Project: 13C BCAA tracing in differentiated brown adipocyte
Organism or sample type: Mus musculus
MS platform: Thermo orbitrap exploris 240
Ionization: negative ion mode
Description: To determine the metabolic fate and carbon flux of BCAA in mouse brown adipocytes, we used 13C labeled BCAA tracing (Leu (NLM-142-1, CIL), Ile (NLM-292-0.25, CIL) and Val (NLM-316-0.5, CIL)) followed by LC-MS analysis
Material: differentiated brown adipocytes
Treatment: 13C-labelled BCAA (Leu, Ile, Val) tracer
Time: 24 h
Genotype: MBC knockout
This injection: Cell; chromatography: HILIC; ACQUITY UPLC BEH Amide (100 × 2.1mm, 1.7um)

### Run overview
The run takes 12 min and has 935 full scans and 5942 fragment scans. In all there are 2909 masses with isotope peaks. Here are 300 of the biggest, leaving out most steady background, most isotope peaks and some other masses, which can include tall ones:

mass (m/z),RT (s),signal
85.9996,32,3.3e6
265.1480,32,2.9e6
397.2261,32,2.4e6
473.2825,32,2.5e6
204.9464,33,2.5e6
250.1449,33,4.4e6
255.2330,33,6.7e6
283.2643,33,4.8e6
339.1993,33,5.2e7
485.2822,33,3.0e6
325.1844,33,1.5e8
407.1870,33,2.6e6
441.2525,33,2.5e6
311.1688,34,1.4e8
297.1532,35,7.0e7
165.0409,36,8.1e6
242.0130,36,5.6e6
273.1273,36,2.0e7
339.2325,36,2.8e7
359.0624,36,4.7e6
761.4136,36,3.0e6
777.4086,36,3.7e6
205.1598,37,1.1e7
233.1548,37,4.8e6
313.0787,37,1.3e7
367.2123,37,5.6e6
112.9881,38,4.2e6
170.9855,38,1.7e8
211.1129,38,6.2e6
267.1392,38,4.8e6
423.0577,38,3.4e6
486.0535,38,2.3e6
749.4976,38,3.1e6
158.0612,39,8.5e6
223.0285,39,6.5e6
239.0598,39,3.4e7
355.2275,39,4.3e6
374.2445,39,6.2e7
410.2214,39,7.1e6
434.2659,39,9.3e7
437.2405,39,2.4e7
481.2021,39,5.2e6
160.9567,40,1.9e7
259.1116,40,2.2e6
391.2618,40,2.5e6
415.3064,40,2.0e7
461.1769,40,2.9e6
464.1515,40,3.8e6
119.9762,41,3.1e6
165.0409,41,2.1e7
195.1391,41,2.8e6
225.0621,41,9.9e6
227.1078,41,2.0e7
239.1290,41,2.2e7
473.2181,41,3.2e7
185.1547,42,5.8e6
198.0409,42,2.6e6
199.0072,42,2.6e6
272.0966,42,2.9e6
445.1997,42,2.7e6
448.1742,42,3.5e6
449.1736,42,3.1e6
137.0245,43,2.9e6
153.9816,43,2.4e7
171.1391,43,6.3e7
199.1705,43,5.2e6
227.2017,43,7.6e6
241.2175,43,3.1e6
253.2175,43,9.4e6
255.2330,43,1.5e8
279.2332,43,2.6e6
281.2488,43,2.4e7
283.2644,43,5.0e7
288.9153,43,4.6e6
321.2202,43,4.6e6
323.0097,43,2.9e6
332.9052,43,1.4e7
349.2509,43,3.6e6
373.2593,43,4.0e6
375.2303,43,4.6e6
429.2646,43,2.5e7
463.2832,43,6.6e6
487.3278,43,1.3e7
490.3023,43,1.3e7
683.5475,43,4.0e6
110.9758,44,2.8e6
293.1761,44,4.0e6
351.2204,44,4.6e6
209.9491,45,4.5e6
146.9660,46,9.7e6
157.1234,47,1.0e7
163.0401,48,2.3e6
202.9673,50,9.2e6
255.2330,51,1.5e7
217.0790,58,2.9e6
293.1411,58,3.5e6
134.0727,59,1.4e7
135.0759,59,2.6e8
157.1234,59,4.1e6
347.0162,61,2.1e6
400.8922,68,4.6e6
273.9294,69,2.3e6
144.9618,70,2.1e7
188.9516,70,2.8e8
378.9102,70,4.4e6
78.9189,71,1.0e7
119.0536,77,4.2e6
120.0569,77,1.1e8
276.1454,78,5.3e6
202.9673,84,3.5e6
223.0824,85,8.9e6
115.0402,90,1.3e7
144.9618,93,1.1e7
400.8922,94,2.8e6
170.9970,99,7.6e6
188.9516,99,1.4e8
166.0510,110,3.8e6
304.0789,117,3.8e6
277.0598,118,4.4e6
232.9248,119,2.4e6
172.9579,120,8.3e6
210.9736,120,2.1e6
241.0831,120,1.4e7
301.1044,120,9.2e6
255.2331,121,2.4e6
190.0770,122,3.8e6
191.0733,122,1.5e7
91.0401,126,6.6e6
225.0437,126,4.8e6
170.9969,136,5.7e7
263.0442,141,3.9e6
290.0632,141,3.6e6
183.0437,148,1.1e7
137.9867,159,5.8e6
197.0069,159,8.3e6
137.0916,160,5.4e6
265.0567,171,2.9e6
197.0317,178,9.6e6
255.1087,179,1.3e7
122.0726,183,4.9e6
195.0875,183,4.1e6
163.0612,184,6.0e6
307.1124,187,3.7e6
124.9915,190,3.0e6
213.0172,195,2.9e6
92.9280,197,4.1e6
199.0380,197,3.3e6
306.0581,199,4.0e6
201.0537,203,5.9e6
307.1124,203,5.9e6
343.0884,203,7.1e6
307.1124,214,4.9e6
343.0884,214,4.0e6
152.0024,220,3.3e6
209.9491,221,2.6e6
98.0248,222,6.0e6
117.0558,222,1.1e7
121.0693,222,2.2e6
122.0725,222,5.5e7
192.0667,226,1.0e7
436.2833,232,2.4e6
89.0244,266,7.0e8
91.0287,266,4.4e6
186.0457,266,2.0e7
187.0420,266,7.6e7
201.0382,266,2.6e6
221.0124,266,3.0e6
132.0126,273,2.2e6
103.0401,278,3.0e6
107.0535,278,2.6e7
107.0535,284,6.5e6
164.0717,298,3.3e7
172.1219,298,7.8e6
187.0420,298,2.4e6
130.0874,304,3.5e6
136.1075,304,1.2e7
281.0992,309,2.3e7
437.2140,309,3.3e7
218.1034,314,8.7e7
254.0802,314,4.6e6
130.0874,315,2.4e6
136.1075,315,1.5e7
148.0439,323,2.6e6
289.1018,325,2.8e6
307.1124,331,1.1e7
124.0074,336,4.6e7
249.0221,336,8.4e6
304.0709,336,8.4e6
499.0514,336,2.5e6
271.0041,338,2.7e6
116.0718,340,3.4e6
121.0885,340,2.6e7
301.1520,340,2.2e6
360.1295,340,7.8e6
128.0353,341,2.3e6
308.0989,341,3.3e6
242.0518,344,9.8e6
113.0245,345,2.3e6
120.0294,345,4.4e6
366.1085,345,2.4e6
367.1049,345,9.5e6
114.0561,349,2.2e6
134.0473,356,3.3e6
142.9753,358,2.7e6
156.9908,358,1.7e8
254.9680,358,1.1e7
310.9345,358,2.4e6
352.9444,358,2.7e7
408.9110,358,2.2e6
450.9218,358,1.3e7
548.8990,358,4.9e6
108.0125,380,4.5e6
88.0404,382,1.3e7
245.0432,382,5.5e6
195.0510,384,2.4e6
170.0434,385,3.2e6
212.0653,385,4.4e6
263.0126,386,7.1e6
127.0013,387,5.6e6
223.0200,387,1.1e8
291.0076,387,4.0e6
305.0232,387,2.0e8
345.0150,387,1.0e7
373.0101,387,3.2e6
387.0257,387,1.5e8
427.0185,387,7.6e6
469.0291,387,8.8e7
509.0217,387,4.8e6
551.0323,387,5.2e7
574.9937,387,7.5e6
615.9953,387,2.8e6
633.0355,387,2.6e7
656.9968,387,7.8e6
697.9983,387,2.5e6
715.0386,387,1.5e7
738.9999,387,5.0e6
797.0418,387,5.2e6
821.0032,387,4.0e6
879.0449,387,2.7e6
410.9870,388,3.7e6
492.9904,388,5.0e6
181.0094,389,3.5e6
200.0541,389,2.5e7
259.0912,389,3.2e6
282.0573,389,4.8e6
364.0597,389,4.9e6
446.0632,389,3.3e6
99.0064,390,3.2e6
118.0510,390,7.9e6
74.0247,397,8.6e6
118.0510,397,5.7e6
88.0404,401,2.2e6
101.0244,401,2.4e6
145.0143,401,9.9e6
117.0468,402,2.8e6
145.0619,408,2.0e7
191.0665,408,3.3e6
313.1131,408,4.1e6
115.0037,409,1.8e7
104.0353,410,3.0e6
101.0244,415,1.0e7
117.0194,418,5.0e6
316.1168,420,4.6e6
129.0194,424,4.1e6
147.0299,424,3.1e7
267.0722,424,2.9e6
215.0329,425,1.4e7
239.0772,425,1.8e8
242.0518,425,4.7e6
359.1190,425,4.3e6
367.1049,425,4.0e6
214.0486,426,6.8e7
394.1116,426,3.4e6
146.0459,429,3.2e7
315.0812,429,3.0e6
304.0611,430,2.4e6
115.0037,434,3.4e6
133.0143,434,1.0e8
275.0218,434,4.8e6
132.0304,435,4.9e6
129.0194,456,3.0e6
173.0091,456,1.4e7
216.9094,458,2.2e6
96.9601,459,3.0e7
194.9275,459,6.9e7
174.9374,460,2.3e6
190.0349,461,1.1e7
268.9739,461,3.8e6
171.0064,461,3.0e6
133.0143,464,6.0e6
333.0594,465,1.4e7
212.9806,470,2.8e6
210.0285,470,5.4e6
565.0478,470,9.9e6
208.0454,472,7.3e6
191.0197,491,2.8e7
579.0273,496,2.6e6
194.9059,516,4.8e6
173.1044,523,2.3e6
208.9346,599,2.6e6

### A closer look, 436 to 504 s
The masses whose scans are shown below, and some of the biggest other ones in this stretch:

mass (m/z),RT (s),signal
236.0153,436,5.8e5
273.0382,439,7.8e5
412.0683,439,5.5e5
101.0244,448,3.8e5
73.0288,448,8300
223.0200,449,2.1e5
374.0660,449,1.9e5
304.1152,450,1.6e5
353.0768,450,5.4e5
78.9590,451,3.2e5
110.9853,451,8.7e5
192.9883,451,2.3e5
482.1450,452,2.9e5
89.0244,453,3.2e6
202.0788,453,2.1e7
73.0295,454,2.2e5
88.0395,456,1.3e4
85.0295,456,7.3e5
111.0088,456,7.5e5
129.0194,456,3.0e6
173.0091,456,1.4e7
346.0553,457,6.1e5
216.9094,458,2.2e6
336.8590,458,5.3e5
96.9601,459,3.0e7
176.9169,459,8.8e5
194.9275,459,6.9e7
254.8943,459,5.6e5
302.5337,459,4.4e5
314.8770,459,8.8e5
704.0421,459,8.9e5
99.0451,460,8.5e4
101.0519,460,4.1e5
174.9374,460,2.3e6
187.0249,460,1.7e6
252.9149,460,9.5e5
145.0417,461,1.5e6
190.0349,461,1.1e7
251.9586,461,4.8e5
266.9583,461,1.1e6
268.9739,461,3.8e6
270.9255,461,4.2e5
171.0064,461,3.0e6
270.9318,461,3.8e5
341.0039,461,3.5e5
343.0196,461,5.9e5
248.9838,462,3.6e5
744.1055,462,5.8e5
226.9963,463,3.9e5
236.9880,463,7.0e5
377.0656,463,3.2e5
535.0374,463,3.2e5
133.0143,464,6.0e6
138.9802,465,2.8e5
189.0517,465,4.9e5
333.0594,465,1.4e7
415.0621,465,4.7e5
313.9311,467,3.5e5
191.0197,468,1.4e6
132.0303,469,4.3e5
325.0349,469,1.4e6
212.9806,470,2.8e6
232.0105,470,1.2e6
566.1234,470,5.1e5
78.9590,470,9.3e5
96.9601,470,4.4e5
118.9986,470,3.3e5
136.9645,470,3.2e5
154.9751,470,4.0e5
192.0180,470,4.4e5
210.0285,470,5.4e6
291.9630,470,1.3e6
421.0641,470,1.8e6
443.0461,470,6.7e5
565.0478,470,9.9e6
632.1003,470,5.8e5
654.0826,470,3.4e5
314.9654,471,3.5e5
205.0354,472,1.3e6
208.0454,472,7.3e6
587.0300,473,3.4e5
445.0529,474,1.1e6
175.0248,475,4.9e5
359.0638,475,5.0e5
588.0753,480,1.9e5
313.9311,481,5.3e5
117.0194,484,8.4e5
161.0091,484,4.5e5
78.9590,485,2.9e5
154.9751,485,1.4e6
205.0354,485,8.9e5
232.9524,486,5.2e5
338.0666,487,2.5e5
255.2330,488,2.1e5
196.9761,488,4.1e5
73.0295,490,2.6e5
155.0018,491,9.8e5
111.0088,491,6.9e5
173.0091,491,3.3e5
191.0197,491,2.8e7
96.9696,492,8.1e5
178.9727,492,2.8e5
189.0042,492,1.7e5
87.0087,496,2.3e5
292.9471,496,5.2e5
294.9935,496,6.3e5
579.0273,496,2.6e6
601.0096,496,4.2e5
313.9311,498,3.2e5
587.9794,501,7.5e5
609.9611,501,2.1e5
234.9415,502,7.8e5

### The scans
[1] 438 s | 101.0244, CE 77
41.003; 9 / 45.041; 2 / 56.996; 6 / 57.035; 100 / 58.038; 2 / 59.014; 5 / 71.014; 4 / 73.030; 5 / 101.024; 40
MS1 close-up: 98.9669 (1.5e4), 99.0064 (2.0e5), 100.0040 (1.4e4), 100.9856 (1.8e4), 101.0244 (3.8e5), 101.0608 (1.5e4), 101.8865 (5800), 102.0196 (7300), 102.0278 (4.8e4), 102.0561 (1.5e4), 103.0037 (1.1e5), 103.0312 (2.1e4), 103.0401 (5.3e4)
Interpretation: Ion formula C4H5O3-; adduct and structure open.
Peak formulas, by exact mass: 41.003 = C2HO-; 57.035 = C3H5O-; 59.014 = C2H3O2-; 71.014 = C3H3O2-; 73.030 = C3H5O2-; 101.024 = C4H5O3- (precursor)

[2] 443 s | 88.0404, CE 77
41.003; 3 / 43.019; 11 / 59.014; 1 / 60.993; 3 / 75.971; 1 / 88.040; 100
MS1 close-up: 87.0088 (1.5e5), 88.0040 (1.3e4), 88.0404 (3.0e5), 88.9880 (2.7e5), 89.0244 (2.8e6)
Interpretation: Ion formula C3H6NO2-; adduct and structure open. May be an in-source fragment.
Peak formulas, by exact mass: 41.003 = C2HO-; 43.019 = C2H3O-; 59.014 = C2H3O2-; 88.040 = C3H6NO2- (precursor)

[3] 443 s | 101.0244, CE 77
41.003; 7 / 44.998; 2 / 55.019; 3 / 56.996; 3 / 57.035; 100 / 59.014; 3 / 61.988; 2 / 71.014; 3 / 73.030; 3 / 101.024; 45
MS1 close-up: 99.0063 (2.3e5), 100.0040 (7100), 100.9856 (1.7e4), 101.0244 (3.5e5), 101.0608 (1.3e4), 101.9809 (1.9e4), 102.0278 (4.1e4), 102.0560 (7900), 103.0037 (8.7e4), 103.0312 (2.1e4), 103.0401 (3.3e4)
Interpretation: Ion formula C4H5O3-; adduct and structure open.
Peak formulas, by exact mass: 41.003 = C2HO-; 57.035 = C3H5O-; 101.024 = C4H5O3- (precursor)

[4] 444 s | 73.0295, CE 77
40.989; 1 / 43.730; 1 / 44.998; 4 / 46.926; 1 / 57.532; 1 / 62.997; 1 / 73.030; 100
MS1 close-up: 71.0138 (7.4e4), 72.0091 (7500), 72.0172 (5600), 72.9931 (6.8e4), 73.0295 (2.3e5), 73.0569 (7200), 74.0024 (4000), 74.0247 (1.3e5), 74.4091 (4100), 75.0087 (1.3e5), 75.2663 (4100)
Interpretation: Ion formula C3H5O2-; adduct and structure open.

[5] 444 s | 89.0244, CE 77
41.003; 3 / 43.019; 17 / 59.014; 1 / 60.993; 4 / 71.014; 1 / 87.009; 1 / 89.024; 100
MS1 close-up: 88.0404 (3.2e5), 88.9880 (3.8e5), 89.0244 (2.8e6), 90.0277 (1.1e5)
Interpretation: Ion formula C3H5O3-; adduct and structure open.
Peak formulas, by exact mass: 41.003 = C2HO-; 43.019 = C2H3O-; 59.014 = C2H3O2-; 60.993 = CHO3-; 71.014 = C3H3O2-; 89.024 = C3H5O3- (precursor)

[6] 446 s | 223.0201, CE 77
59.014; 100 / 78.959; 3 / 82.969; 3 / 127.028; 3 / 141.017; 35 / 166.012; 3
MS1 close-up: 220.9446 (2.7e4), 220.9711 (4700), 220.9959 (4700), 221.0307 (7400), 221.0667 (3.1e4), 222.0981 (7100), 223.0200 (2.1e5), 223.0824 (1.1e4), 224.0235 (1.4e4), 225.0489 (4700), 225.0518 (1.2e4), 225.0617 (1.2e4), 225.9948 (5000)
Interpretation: Likely salt cluster ion: C6H9O6Na2-.

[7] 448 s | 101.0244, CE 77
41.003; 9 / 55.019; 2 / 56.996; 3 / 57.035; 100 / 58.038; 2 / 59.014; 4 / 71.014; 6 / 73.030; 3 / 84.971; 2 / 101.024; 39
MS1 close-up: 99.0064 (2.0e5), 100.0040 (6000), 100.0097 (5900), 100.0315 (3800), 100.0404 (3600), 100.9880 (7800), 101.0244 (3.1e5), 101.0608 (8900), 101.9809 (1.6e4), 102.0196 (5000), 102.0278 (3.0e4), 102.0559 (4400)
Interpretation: Ion formula C4H5O3-; adduct and structure open.
Peak formulas, by exact mass: 41.003 = C2HO-; 57.035 = C3H5O-; 71.014 = C3H3O2-; 101.024 = C4H5O3- (precursor)

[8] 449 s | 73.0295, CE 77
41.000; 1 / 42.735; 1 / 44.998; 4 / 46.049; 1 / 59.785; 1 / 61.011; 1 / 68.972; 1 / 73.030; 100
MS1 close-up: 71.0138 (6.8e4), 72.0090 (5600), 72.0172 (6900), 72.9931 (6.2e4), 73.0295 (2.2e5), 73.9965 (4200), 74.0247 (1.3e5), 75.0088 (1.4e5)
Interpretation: Ion formula C3H5O2-; adduct and structure open.

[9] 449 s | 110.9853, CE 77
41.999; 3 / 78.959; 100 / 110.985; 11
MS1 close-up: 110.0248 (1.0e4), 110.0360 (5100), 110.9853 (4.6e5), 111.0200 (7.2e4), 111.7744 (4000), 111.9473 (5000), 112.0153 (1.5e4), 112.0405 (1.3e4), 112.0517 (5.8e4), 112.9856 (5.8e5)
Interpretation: Likely Methyl dihydrogen phosphate, COP(=O)(O)O (CH5O4P, [M-H]-). Class: Organic phosphoric acids and derivatives.
Chance of each structure for CH5O4P [M-H]-: 0.80 Methyl dihydrogen phosphate, COP(=O)(O)O; 0.20 none of these
Peak formulas, by exact mass: 78.959 = O3P- metaphosphate; 110.985 = CH4O4P- (precursor)

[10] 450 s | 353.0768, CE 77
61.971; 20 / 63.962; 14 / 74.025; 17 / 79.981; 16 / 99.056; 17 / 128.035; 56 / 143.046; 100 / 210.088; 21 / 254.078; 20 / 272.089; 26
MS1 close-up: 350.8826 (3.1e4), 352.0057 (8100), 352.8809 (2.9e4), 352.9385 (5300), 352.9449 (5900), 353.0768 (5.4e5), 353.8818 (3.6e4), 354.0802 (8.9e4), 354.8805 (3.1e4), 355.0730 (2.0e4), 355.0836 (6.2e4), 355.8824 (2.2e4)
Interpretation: [M-H]- of C10H18N4O8S; probably NC(CCC(=O)NC(CS(N)(=O)=O)C(=O)NCC(=O)O)C(=O)O or a near isomer.
Peak formulas, by exact mass: 74.025 = C2H4NO2-; 99.056 = C4H7N2O-; 128.035 = C5H6NO3-; 143.046 = C5H7N2O3-; 210.088 = C9H12N3O3-; 254.078 = C10H12N3O5-; 272.089 = C10H14N3O6-

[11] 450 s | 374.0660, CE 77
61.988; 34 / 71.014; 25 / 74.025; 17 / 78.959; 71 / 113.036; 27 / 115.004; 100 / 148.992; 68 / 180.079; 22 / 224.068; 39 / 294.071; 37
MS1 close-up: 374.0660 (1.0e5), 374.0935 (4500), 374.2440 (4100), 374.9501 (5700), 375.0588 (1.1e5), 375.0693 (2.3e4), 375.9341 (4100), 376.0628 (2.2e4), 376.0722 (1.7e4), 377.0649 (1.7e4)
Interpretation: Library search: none. Candidate ion formulas, none certain: C16H13ClN5O4-, score 0.17. Fragments with one fitting formula: 115.004 C4H3O4-, 113.036 C4H5N2O2-, 74.025 C2H4NO2-, 71.014 C3H3O2-. Commonly read as 74.025 (glycinate), though other structures fit.

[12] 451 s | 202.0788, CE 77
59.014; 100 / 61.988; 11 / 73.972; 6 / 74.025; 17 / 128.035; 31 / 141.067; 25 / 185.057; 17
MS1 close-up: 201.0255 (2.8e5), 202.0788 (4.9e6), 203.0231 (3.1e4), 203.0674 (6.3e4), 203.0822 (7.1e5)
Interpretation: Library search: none. No confident formula. Fragments with one fitting formula: 141.067 C6H9N2O2-.

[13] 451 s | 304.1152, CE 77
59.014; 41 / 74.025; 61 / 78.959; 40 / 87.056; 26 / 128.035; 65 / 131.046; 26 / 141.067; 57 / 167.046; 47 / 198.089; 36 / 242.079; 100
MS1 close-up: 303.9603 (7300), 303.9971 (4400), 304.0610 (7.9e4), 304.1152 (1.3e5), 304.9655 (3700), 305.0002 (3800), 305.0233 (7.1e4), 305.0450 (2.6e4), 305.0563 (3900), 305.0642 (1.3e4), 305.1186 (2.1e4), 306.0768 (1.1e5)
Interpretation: Ion C11H18N3O7-, likely [M-H]- of C11H19N3O7; structure open.
Chance of each structure for C11H19N3O7 [M-H]-: 0.20 Glu-Thr-Gly, CC(O)C(NC(=O)C(N)CCC(=O)O)C(=O)NCC(=O)O; 0.09 gamma-Glu-Thr-Gly, CC(O)C(NC(=O)CCC(N)C(=O)O)C(=O)NCC(=O)O; 0.71 none of these
Peak formulas, by exact mass: 59.014 = C2H3O2-; 74.025 = C2H4NO2-; 87.056 = C3H7N2O-; 128.035 = C5H6NO3-; 131.046 = C4H7N2O3-; 141.067 = C6H9N2O2-; 167.046 = C7H7N2O3-; 198.089 = C8H12N3O3-; 242.079 = C9H12N3O5-

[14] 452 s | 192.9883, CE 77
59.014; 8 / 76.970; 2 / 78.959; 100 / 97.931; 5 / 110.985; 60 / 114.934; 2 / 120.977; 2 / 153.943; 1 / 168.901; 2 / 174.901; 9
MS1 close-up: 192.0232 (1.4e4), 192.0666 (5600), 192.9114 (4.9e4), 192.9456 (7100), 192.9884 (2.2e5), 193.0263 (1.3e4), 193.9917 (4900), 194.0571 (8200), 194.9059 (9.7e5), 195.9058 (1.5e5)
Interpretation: Elutes with scan 9, and the two masses fit one molecule, CH5O4P, as [M-H]- there and [M-H+CH3COONa]- here. Going by this scan only: Reads as inorganic or metal-containing ion.

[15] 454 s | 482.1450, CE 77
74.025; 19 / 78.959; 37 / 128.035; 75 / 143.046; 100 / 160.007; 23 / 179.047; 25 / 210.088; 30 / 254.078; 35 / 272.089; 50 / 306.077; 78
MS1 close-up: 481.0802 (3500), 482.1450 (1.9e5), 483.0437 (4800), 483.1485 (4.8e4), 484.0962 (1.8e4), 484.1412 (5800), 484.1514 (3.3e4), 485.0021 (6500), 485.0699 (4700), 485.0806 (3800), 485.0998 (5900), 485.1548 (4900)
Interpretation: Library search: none. Candidate ion formulas, none certain: C17H28N3O11S-, score 0.21. Fragments with one fitting formula: 143.046 C5H7N2O3-, 128.035 C5H6NO3-, 74.025 C2H4NO2-. Commonly read as 74.025 (glycinate), though other structures fit.

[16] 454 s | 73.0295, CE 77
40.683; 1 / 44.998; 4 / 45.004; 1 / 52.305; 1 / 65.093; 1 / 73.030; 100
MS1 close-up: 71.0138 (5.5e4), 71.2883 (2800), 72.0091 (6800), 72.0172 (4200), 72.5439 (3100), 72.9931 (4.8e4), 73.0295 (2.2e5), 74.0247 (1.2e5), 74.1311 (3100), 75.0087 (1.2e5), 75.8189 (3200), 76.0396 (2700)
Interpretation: Ion C3H5O2-, likely [M-H]- of C3H6O2; structure open.
Chance of each structure for C3H6O2 [M-H]-: 0.17 propionate, CCC(=O)O; 0.07 Hydroxyacetone, CC(=O)CO; 0.06 Methyl acetate, COC(C)=O; 0.70 none of these
Peak formulas, by exact mass: 44.998 = CHO2-; 73.030 = C3H5O2- (precursor)

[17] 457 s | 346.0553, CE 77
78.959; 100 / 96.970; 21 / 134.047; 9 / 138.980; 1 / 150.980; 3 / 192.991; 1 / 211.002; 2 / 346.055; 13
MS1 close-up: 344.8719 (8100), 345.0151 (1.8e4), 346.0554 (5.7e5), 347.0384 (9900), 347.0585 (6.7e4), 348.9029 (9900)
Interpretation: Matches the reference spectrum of adenosine 5'-monophosphate. Formula C10H14N5O7P, ion [M-H]-, structure Nc1ncnc2c1ncn2C1OC(COP(=O)(O)O)C(O)C1O. The spectrum does not separate it from 3'-AMP (Nc1ncnc2c1ncn2C1OC(CO)C(OP(=O)(O)O)C1O).
Peak formulas, by exact mass: 78.959 = O3P-; 96.970 = H2O4P-; 134.047 = C5H4N5-; 138.980 = C2H4O5P-; 150.980 = C3H4O5P-; 192.991 = C5H6O6P-; 211.002 = C5H8O7P-; 346.055 = C10H13N5O7P- (precursor)

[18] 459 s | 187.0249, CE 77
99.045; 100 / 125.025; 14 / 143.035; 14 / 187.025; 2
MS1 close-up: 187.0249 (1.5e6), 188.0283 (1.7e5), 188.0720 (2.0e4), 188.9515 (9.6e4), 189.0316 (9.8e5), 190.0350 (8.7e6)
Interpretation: Ion formula C7H7O6-; adduct and structure open.
Peak formulas, by exact mass: 99.045 = C5H7O2-; 125.025 = C6H5O3-; 143.035 = C6H7O4-; 187.025 = C7H7O6- (precursor)

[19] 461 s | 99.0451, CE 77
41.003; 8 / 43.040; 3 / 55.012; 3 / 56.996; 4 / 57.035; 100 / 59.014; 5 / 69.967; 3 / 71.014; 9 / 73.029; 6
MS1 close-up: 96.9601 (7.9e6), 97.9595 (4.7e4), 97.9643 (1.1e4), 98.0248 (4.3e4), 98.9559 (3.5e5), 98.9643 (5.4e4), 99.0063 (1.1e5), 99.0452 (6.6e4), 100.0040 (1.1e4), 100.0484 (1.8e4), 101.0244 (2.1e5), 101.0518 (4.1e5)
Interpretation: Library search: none. No confident formula. Neutral losses: C2H2O to 57.035. Fragments with one fitting formula: 73.029 C3H5O2-, 71.014 C3H3O2-, 57.035 C3H5O-, 41.003 C2HO-. The spectrum may be mixed.

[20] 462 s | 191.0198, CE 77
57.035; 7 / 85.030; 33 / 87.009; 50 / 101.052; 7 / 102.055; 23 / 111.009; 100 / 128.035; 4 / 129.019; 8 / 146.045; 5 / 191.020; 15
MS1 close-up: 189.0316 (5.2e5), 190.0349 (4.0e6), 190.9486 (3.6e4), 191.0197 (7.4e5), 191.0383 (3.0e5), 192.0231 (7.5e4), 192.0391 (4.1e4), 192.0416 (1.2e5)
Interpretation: Putatively Citric acid (C6H8O7, [M-H]-): O=C(O)CC(O)(CC(=O)O)C(=O)O.
Peak formulas, by exact mass: 57.035 = C3H5O-; 85.030 = C4H5O2-; 87.009 = C3H3O3-; 111.009 = C5H3O3-; 129.019 = C5H5O4-; 191.020 = C6H7O7- (precursor)

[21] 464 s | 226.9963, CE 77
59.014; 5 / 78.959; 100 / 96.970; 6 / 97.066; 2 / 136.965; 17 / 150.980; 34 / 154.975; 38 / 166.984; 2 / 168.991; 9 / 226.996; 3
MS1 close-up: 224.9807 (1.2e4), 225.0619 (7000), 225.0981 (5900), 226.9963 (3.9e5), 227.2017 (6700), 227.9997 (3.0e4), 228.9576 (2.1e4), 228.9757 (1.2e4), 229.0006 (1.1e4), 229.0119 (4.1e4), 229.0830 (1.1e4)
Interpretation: Ion C5H8O8P-, likely [M-H]- of C5H9O8P; structure open.
Peak formulas, by exact mass: 59.014 = C2H3O2-; 78.959 = O3P-; 96.970 = H2O4P-; 136.965 = C2H2O5P-; 150.980 = C3H4O5P-; 154.975 = C2H4O6P-; 168.991 = C3H6O6P-; 226.996 = C5H8O8P- (precursor)

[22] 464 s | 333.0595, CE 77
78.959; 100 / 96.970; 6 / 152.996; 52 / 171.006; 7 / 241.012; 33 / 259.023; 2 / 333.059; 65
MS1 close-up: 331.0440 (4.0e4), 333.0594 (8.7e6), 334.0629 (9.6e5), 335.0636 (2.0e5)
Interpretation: Ion C9H18O11P-, likely [M-H]- of C9H19O11P; structure open. Class: Glycerophospholipids.
Chance of each structure for C9H19O11P [M-H]-: 0.49 Glycerylphosphoinositol, O=P(O)(OCC(O)CO)OC1C(O)C(O)C(O)C(O)C1O; 0.07 O=P(O)(OCC(O)CO)OC1OC(CO)C(O)C(O)C1O; 0.03 O=P(O)(OC(CO)CO)OC1C(O)C(O)C(O)C(O)C1O (in silico); 0.41 none of these
Peak formulas, by exact mass: 78.959 = O3P-; 96.970 = H2O4P-; 152.996 = C3H6O5P-; 171.006 = C3H8O6P-; 241.012 = C6H10O8P-; 333.059 = C9H18O11P- (precursor)

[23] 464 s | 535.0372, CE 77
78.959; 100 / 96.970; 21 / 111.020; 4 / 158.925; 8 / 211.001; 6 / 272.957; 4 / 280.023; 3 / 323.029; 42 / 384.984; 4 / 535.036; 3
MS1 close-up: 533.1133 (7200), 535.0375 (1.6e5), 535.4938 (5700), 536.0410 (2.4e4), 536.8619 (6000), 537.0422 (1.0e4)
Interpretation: C14H22N2O16P2, seen as [M-H]-. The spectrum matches UDP-xylose, O=c1ccn(C2OC(COP(=O)(O)OP(=O)(O)OC3OCC(O)C(O)C3O)C(O)C2O)c(=O)[nH]1 (MSI level 2). Isomers are not excluded.
Peak formulas, by exact mass: 78.959 = O3P-; 96.970 = H2O4P-; 111.020 = C4H3N2O2-; 211.001 = C5H8O7P-; 272.957 = C5H7O9P2-; 280.023 = C8H11NO8P-; 323.029 = C9H12N2O9P-; 384.984 = C9H11N2O11P2-; 535.036 = C14H21N2O16P2- (precursor)

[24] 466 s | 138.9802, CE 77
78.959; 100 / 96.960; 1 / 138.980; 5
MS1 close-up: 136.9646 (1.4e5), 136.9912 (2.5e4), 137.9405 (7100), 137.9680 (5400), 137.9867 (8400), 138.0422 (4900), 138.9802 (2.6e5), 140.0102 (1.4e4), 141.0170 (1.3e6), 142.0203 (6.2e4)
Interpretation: Ion formula C2H4O5P-; adduct and structure open.
Peak formulas, by exact mass: 78.959 = O3P-; 138.980 = C2H4O5P- (precursor)

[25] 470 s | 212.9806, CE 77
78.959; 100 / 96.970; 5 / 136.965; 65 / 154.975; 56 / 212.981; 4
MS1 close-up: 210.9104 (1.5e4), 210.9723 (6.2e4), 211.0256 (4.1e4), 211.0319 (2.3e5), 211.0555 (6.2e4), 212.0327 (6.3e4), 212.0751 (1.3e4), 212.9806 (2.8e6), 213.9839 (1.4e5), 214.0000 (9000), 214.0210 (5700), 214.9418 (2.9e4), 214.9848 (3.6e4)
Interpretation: Ion C4H6O8P-, likely [M-H]- of C4H7O8P; structure open. Class: Organic phosphoric acids and derivatives.
Chance of each structure for C4H7O8P [M-H]-: 0.49 2-[carboxymethoxy(hydroxy)phosphoryl]oxyacetic acid, O=C(O)COP(=O)(O)OCC(=O)O; 0.22 [hydroxy-(2-hydroxyacetyl)oxyphosphoryl] 2-hydroxyacetate, O=C(CO)OP(=O)(O)OC(=O)CO; 0.29 none of these
Peak formulas, by exact mass: 78.959 = O3P-; 96.970 = H2O4P-; 136.965 = C2H2O5P-; 154.975 = C2H4O6P-; 212.981 = C4H6O8P- (precursor)

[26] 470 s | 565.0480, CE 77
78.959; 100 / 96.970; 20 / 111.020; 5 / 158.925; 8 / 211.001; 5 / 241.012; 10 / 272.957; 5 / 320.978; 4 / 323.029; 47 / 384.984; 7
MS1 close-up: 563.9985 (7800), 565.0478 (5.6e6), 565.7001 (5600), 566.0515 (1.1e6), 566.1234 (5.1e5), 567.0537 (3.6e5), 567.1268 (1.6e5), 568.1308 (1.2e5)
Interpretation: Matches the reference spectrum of Uridine diphosphate glucose. Formula C15H24N2O17P2, ion [M-H]-, structure [nH]1c(=O)ccn(C2OC(COP(=O)(O)OP(=O)(O)OC3OC(CO)C(O)C(O)C3O)C(O)C2O)c1=O. No standard was run, so an isomer is possible.
Peak formulas, by exact mass: 78.959 = O3P-; 96.970 = H2O4P-; 111.020 = C4H3N2O2-; 211.001 = C5H8O7P-; 241.012 = C6H10O8P-; 272.957 = C5H7O9P2-; 320.978 = C6H11O11P2-; 323.029 = C9H12N2O9P-; 384.984 = C9H11N2O11P2-

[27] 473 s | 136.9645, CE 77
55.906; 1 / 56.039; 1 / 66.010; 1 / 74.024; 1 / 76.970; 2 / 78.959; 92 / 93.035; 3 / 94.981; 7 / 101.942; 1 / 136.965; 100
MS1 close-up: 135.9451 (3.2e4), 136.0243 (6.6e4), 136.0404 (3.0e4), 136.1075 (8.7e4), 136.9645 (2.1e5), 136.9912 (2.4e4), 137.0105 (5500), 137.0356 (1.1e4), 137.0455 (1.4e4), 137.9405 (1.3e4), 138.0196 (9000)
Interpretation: Appears at about the same time as scan 25, which has this ion among its fragments, so it may be a piece broken off in the ion source. Without that clue: Ion formula C2H2O5P-; adduct and structure open. Another ion of the same compound would help confirm this.
Peak formulas, by exact mass: 78.959 = O3P-; 136.965 = C2H2O5P- (precursor)

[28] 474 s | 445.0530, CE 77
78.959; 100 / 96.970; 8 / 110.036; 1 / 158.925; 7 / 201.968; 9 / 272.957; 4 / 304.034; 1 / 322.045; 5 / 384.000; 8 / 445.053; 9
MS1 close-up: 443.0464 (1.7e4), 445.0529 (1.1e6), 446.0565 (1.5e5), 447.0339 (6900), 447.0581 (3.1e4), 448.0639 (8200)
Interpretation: Neutral formula C11H20N4O11P2 ([M-H]-); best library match Cdp-ethanolamine, SMILES NCCOP(=O)(O)OP(=O)(O)OCC1OC(n2ccc(N)nc2=O)C(O)C1O. Isomers are not excluded. (Pyrimidine nucleotides).
Peak formulas, by exact mass: 78.959 = O3P- metaphosphate; 96.970 = H2O4P- dihydrogen phosphate; 110.036 = C4H4N3O- (*n1ccc(N)nc1=O); 201.968 = C2H6NO6P2-; 272.957 = C5H7O9P2-; 304.034 = C9H11N3O7P- (*P(=O)(O)OCC1OC(n2ccc(N)nc2=O)C(O)C1O); 322.045 = C9H13N3O8P- (*OP(=O)(O)OCC1OC(n2ccc(N)nc2=O)C(O)C1O); 384.000 = C9H12N3O10P2- (*P(=O)(O)OP(=O)(O)OCC1OC(n2ccc(N)nc2=O)C(O)C1O); 445.053 = C11H19N4O11P2- (precursor)

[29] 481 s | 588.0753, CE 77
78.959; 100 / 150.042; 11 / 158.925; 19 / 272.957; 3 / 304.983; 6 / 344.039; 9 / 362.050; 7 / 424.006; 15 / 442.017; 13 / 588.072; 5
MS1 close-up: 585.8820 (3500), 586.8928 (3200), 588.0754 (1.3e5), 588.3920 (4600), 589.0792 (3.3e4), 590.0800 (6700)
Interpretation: [M-H]- of GDP-L-fucose (C16H25N5O15P2); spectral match. CC1OC(OP(=O)(O)OP(=O)(O)OCC2OC(n3cnc4c(=O)nc(N)[nH]c43)C(O)C2O)C(O)C(O)C1O Regioisomers cannot be ruled out by MS2.
Peak formulas, by exact mass: 78.959 = O3P-; 150.042 = C5H4N5O-; 272.957 = C5H7O9P2-; 442.017 = C10H14N5O11P2-; 588.072 = C16H24N5O15P2- (precursor)

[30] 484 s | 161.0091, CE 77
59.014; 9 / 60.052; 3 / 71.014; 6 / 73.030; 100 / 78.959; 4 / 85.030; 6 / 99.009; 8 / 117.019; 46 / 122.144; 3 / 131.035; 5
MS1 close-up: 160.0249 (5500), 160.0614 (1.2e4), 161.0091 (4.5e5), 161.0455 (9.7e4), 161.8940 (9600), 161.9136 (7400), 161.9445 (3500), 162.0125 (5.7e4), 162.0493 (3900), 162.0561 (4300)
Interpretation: Ion formula C5H5O6-; adduct and structure open.
Peak formulas, by exact mass: 59.014 = C2H3O2-; 71.014 = C3H3O2-; 73.030 = C3H5O2-; 99.009 = C4H3O3-; 117.019 = C4H5O4-

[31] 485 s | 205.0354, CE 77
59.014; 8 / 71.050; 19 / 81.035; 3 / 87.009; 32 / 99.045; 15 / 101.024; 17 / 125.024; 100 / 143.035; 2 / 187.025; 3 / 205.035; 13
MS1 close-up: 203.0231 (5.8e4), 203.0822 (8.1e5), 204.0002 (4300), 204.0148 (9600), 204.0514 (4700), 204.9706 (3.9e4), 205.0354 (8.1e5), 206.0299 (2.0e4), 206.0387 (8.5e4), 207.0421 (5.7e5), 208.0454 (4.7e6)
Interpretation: Putatively 2-methylcitrate (C7H10O7, [M-H]-): C(=O)(O)CC(O)(C(=O)O)C(C)C(=O)O Stereochemistry is not determined.
Peak formulas, by exact mass: 71.050 = C4H7O-; 81.035 = C5H5O-; 87.009 = C3H3O3-; 99.045 = C5H7O2-; 101.024 = C4H5O3-; 125.024 = C6H5O3-; 205.035 = C7H9O7- (precursor)

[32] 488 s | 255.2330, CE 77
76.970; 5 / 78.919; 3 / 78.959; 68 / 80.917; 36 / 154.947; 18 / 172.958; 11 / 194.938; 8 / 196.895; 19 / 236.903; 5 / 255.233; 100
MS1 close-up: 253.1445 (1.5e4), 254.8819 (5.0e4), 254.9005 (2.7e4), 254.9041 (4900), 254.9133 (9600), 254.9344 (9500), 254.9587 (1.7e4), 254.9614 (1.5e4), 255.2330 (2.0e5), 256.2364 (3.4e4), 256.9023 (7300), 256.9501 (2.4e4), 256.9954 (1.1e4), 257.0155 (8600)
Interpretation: Best ion formula, uncertain: C16H31O2-. Much of the strong signal is not assigned to this ion.

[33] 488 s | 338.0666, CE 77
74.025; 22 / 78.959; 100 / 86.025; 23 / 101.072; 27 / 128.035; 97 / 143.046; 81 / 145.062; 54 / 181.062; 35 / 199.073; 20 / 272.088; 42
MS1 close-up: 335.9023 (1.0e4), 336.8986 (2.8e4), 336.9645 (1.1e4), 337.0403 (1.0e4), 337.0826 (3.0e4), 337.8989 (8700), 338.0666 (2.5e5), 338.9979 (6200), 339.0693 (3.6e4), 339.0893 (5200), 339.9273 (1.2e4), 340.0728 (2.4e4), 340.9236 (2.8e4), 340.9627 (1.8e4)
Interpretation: Ion formula C10H16N3O8S-; adduct and structure open. Class: Carboxylic acids and derivatives. This scan alone may not settle the call.
Peak formulas, by exact mass: 74.025 = C2H4NO2-; 86.025 = C3H4NO2-; 101.072 = C4H9N2O-; 128.035 = C5H6NO3-; 143.046 = C5H7N2O3-; 145.062 = C5H9N2O3-; 181.062 = C8H9N2O3-; 199.073 = C8H11N2O4-; 272.088 = C10H14N3O6-

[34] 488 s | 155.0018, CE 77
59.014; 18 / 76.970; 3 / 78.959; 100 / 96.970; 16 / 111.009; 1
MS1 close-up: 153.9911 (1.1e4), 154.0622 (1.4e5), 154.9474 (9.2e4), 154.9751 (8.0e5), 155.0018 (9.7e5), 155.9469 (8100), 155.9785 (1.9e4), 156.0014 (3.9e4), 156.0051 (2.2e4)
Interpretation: Reads as inorganic or metal-containing ion.

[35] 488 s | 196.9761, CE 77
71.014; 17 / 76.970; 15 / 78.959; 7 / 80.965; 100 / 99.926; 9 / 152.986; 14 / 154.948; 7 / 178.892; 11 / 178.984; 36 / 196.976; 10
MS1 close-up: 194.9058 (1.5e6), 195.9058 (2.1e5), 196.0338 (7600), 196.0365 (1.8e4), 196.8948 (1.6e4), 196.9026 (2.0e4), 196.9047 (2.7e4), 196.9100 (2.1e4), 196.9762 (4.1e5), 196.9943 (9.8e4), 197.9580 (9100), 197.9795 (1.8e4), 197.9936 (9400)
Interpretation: Ion C4H5O7S-, likely [M-H]- of C4H6O7S; structure open.
Chance of each structure for C4H6O7S [M-H]-: 0.38 Sulfosuccinic acid, O=C(O)CC(C(=O)O)S(=O)(=O)O; 0.09 2-(sulfomethyl)propanedioic acid, O=C(O)C(CS(=O)(=O)O)C(=O)O; 0.03 2-hydroxy-3-oxo-2-sulfobutanoic acid, CC(=O)C(O)(C(=O)O)S(=O)(=O)O; 0.50 none of these
Peak formulas, by exact mass: 71.014 = C3H3O2-; 76.970 = CHO2S-; 80.965 = HO3S-; 152.986 = C3H5O5S-; 196.976 = C4H5O7S- (precursor)

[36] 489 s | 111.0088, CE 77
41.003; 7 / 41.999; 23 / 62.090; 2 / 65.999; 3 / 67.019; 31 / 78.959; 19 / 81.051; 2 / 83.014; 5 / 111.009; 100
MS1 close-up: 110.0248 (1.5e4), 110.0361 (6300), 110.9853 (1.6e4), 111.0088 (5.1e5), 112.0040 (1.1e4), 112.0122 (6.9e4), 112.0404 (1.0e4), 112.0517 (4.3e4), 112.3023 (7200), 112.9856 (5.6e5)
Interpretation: [M-H]- of C5H4O3; best candidate, uncertain: 2-Furoic acid, O=C(O)c1ccco1.

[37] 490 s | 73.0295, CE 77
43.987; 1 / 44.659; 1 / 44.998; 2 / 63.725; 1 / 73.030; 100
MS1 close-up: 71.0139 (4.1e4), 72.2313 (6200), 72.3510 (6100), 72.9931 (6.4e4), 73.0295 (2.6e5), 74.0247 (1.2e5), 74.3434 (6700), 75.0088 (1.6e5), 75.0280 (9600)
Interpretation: Ion formula C3H5O2-; adduct and structure open.

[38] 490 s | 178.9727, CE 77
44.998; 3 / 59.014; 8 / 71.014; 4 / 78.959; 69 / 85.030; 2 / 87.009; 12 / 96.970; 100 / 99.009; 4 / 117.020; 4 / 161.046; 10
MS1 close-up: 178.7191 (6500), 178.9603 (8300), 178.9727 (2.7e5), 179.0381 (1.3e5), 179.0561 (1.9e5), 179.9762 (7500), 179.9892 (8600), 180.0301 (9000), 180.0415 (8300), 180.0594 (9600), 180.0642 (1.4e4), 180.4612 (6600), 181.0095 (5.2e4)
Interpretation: Likely salt cluster ion: C2H5O6PNa-. The spectrum may be mixed.

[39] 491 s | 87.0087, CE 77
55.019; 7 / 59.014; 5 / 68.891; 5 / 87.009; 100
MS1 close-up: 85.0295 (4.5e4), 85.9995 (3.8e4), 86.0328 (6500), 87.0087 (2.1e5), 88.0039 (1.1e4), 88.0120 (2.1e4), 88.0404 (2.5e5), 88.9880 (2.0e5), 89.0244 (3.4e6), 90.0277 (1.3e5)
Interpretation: Ion formula C3H3O3-; adduct and structure open.

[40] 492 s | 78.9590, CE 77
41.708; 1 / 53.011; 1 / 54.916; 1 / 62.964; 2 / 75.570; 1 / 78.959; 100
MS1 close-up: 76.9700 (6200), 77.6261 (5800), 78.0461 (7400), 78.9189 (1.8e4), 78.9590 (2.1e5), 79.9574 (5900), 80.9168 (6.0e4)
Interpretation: Reads as inorganic or metal-containing ion. This scan alone may not settle the call.

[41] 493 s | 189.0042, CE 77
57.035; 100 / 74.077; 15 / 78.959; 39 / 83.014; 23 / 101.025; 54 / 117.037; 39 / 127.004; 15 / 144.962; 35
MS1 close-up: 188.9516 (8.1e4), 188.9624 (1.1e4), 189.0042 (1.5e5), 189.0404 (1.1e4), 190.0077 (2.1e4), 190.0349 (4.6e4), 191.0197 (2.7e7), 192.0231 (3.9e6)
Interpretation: Ion C6H5O7-, likely [M-H]- of C6H6O7; structure open. Class: Carboxylic acids and derivatives.
Chance of each structure for C6H6O7 [M-H]-: 0.31 2-[3-(carboxymethyl)-4-oxodioxetan-3-yl]acetic acid, O=C(O)CC1(CC(=O)O)OOC1=O; 0.08 2-(carboxymethyl)oxirane-2,3-dicarboxylic acid, O=C(O)CC1(C(=O)O)OC1C(=O)O; 0.06 2-[(4S)-4-hydroxy-3,6-dioxodioxan-4-yl]acetic acid, O=C(O)CC1(O)CC(=O)OOC1=O; 0.03 1-hydroxyprop-1-ene-1,2,3-tricarboxylic acid, O=C(O)CC(C(=O)O)=C(O)C(=O)O; 0.52 none of these
Peak formulas, by exact mass: 57.035 = C3H5O-; 83.014 = C4H3O2-; 101.025 = C4H5O3-; 127.004 = C5H3O4-

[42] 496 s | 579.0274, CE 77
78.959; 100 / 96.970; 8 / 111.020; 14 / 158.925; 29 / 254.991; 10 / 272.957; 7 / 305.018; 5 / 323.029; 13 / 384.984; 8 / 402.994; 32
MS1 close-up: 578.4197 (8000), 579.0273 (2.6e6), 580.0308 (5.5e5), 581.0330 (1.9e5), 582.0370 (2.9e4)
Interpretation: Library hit: Uridine 5'-diphosphoglucuronic acid; C15H22N2O18P2; [M-H]-; O=C(O)C1OC(OP(=O)(O)OP(=O)(O)OCC2OC(n3ccc(=O)[nH]c3=O)C(O)C2O)C(O)C(O)C1O. Stereochemistry is not determined. Compound class: Nucleosides, nucleotides, and analogues > Pyrimidine nucleotides.
Peak formulas, by exact mass: 78.959 = O3P-; 96.970 = H2O4P-; 111.020 = C4H3N2O2-; 254.991 = C6H8O9P-; 272.957 = C5H7O9P2-; 305.018 = C9H10N2O8P-; 323.029 = C9H12N2O9P-; 384.984 = C9H11N2O11P2-; 402.994 = C9H13N2O12P2-

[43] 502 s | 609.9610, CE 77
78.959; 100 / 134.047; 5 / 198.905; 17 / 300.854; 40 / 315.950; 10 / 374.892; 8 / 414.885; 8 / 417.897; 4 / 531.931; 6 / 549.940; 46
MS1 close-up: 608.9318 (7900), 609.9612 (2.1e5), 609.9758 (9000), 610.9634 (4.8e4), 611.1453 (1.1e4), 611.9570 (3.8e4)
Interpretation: Reads as inorganic or metal-containing ion.

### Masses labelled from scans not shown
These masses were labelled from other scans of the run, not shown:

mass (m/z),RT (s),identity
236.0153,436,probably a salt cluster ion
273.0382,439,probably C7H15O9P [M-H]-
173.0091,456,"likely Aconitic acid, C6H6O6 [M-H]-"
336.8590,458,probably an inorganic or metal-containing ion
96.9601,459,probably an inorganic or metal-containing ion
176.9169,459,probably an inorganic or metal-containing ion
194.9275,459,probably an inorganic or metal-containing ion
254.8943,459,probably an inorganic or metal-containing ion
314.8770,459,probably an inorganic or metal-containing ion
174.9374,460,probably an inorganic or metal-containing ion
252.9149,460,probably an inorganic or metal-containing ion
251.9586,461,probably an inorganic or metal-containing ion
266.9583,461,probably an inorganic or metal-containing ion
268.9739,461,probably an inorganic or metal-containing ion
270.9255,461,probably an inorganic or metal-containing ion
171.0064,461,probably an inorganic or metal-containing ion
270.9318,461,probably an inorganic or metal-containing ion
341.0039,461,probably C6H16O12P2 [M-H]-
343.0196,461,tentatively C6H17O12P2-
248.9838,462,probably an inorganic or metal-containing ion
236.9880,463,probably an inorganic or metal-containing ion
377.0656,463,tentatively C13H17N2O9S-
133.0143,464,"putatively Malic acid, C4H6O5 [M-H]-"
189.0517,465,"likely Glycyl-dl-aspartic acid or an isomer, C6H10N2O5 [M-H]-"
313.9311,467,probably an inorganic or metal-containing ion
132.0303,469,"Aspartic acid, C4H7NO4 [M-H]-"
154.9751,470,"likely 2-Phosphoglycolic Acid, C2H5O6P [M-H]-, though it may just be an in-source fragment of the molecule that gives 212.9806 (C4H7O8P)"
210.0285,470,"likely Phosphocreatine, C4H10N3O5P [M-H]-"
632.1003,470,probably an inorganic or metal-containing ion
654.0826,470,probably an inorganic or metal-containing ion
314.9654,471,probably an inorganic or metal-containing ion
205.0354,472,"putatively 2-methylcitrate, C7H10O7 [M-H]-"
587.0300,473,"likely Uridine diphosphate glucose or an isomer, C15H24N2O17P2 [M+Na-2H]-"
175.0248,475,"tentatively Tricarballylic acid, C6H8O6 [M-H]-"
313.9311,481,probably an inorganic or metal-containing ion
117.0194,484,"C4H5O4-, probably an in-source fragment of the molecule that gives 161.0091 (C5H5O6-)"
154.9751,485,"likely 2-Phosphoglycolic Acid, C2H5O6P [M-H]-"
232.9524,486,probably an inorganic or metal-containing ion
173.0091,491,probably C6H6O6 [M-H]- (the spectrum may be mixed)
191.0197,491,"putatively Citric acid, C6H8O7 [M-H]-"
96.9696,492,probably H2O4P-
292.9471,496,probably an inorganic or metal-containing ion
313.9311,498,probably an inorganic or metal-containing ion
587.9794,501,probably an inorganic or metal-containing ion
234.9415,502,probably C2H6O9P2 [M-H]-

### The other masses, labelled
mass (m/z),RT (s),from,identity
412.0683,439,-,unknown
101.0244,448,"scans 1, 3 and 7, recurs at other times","C4H5O3- (perhaps background, or a peak's tail)"
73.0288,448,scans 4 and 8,probably C3H5O2-
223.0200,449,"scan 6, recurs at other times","probably a salt cluster ion (perhaps background, or a peak's tail)"
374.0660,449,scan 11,unknown
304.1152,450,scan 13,probably C11H19N3O7 [M-H]-
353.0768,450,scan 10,"likely NC(CCC(=O)NC(CS(N)(=O)=O)C(=O)NCC(=O)O)C(=O)O or an isomer, C10H18N4O8S [M-H]-"
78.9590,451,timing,probably an in-source fragment of the molecule that gives 110.9853 (likely Methyl dihydrogen phosphate)
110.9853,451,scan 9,"likely Methyl dihydrogen phosphate, CH5O4P [M-H]-"
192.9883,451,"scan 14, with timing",probably [M-H+CH3COONa]- of the molecule that gives 110.9853 (likely Methyl dihydrogen phosphate)
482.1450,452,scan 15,unknown
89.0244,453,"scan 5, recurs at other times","C3H5O3- (perhaps background, or a peak's tail)"
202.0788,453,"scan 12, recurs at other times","unknown (perhaps background, or a peak's tail)"
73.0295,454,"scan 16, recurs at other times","probably C3H6O2 [M-H]- (perhaps background, or a peak's tail)"
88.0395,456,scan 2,C3H6NO2-
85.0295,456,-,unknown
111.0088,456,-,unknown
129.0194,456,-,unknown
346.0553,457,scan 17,"putatively adenosine 5'-monophosphate or an isomer, C10H14N5O7P [M-H]-"
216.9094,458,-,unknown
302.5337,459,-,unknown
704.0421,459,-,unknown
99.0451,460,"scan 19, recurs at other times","unknown (perhaps background, or a peak's tail)"
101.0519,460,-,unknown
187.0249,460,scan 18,C7H7O6-
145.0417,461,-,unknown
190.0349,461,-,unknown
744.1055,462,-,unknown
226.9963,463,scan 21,probably C5H9O8P [M-H]-
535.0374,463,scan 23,"putatively UDP-xylose or an isomer, C14H22N2O16P2 [M-H]-"
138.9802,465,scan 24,C2H4O5P-
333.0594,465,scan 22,probably C9H19O11P [M-H]-
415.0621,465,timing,probably [M-H+CH3COONa]- of the molecule that gives 333.0594 (C9H19O11P)
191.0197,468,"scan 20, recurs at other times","putatively Citric acid, C6H8O7 [M-H]- (perhaps background, or a peak's tail)"
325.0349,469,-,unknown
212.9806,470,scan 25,probably C4H7O8P [M-H]-
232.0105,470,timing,probably [M+Na-2H]- of the molecule that gives 210.0285 (likely Phosphocreatine)
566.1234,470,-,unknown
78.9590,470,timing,probably an in-source fragment of the molecule that gives 565.0478 (putatively Uridine diphosphate glucose or an isomer)
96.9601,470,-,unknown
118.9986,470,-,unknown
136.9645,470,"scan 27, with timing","C2H2O5P-, probably an in-source fragment of the molecule that gives 212.9806 (C4H7O8P)"
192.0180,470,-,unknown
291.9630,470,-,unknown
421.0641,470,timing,probably [2M-H]- of the molecule that gives 210.0285 (likely Phosphocreatine)
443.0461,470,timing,probably [2M+Na-2H]- of the molecule that gives 210.0285 (likely Phosphocreatine)
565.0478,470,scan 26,"putatively Uridine diphosphate glucose or an isomer, C15H24N2O17P2 [M-H]-"
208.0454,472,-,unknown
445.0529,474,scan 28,"putatively Cdp-ethanolamine, C11H20N4O11P2 [M-H]-"
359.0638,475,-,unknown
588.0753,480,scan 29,"putatively GDP-L-fucose or an isomer, C16H25N5O15P2 [M-H]-"
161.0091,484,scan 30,C5H5O6-
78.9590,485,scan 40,probably an inorganic or metal-containing ion
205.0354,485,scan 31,"putatively 2-methylcitrate, C7H10O7 [M-H]-"
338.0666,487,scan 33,probably C10H16N3O8S-
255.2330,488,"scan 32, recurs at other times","tentatively C16H31O2- (the spectrum may be mixed) (perhaps background, or a peak's tail)"
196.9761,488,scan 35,probably C4H6O7S [M-H]-
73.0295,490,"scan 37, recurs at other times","probably C3H5O2- (perhaps background, or a peak's tail)"
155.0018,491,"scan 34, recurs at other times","probably an inorganic or metal-containing ion (perhaps background, or a peak's tail)"
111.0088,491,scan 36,"tentatively 2-Furoic acid, C5H4O3 [M-H]-"
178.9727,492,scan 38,probably a salt cluster ion
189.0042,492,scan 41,probably C6H6O7 [M-H]-
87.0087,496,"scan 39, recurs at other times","probably C3H3O3- (perhaps background, or a peak's tail)"
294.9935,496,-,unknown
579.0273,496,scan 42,"putatively Uridine 5'-diphosphoglucuronic acid or an isomer, C15H22N2O18P2 [M-H]-"
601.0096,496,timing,probably [M+Na-2H]- of the molecule that gives 579.0273 (putatively Uridine 5'-diphosphoglucuronic acid or an isomer)
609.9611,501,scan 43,probably an inorganic or metal-containing ion

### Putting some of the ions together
- At 451 s, 3 masses probably come from one molecule, likely Methyl dihydrogen phosphate (CH5O4P): 110.9853 [M-H]-, 192.9883 [M-H+CH3COONa]- and 78.9590 fragment.
- At 465 s, 2 masses probably come from one molecule, C9H19O11P: 333.0594 [M-H]- and 415.0621 [M-H+CH3COONa]-.
- At 470 s, 2 masses probably come from one molecule, C4H7O8P: 212.9806 [M-H]- and 136.9645 fragment.
- At 470 s, 2 masses probably come from one molecule, putatively Uridine diphosphate glucose or an isomer (C15H24N2O17P2): 565.0478 [M-H]- and 78.9590 fragment.
- At 470 s, 4 masses probably come from one molecule, likely Phosphocreatine (C4H10N3O5P): 210.0285 [M-H]-, 232.0105 [M+Na-2H]-, 421.0641 [2M-H]- and 443.0461 [2M+Na-2H]-.
- At 496 s, 2 masses probably come from one molecule, putatively Uridine 5'-diphosphoglucuronic acid or an isomer (C15H22N2O18P2): 579.0273 [M-H]- and 601.0096 [M+Na-2H]-.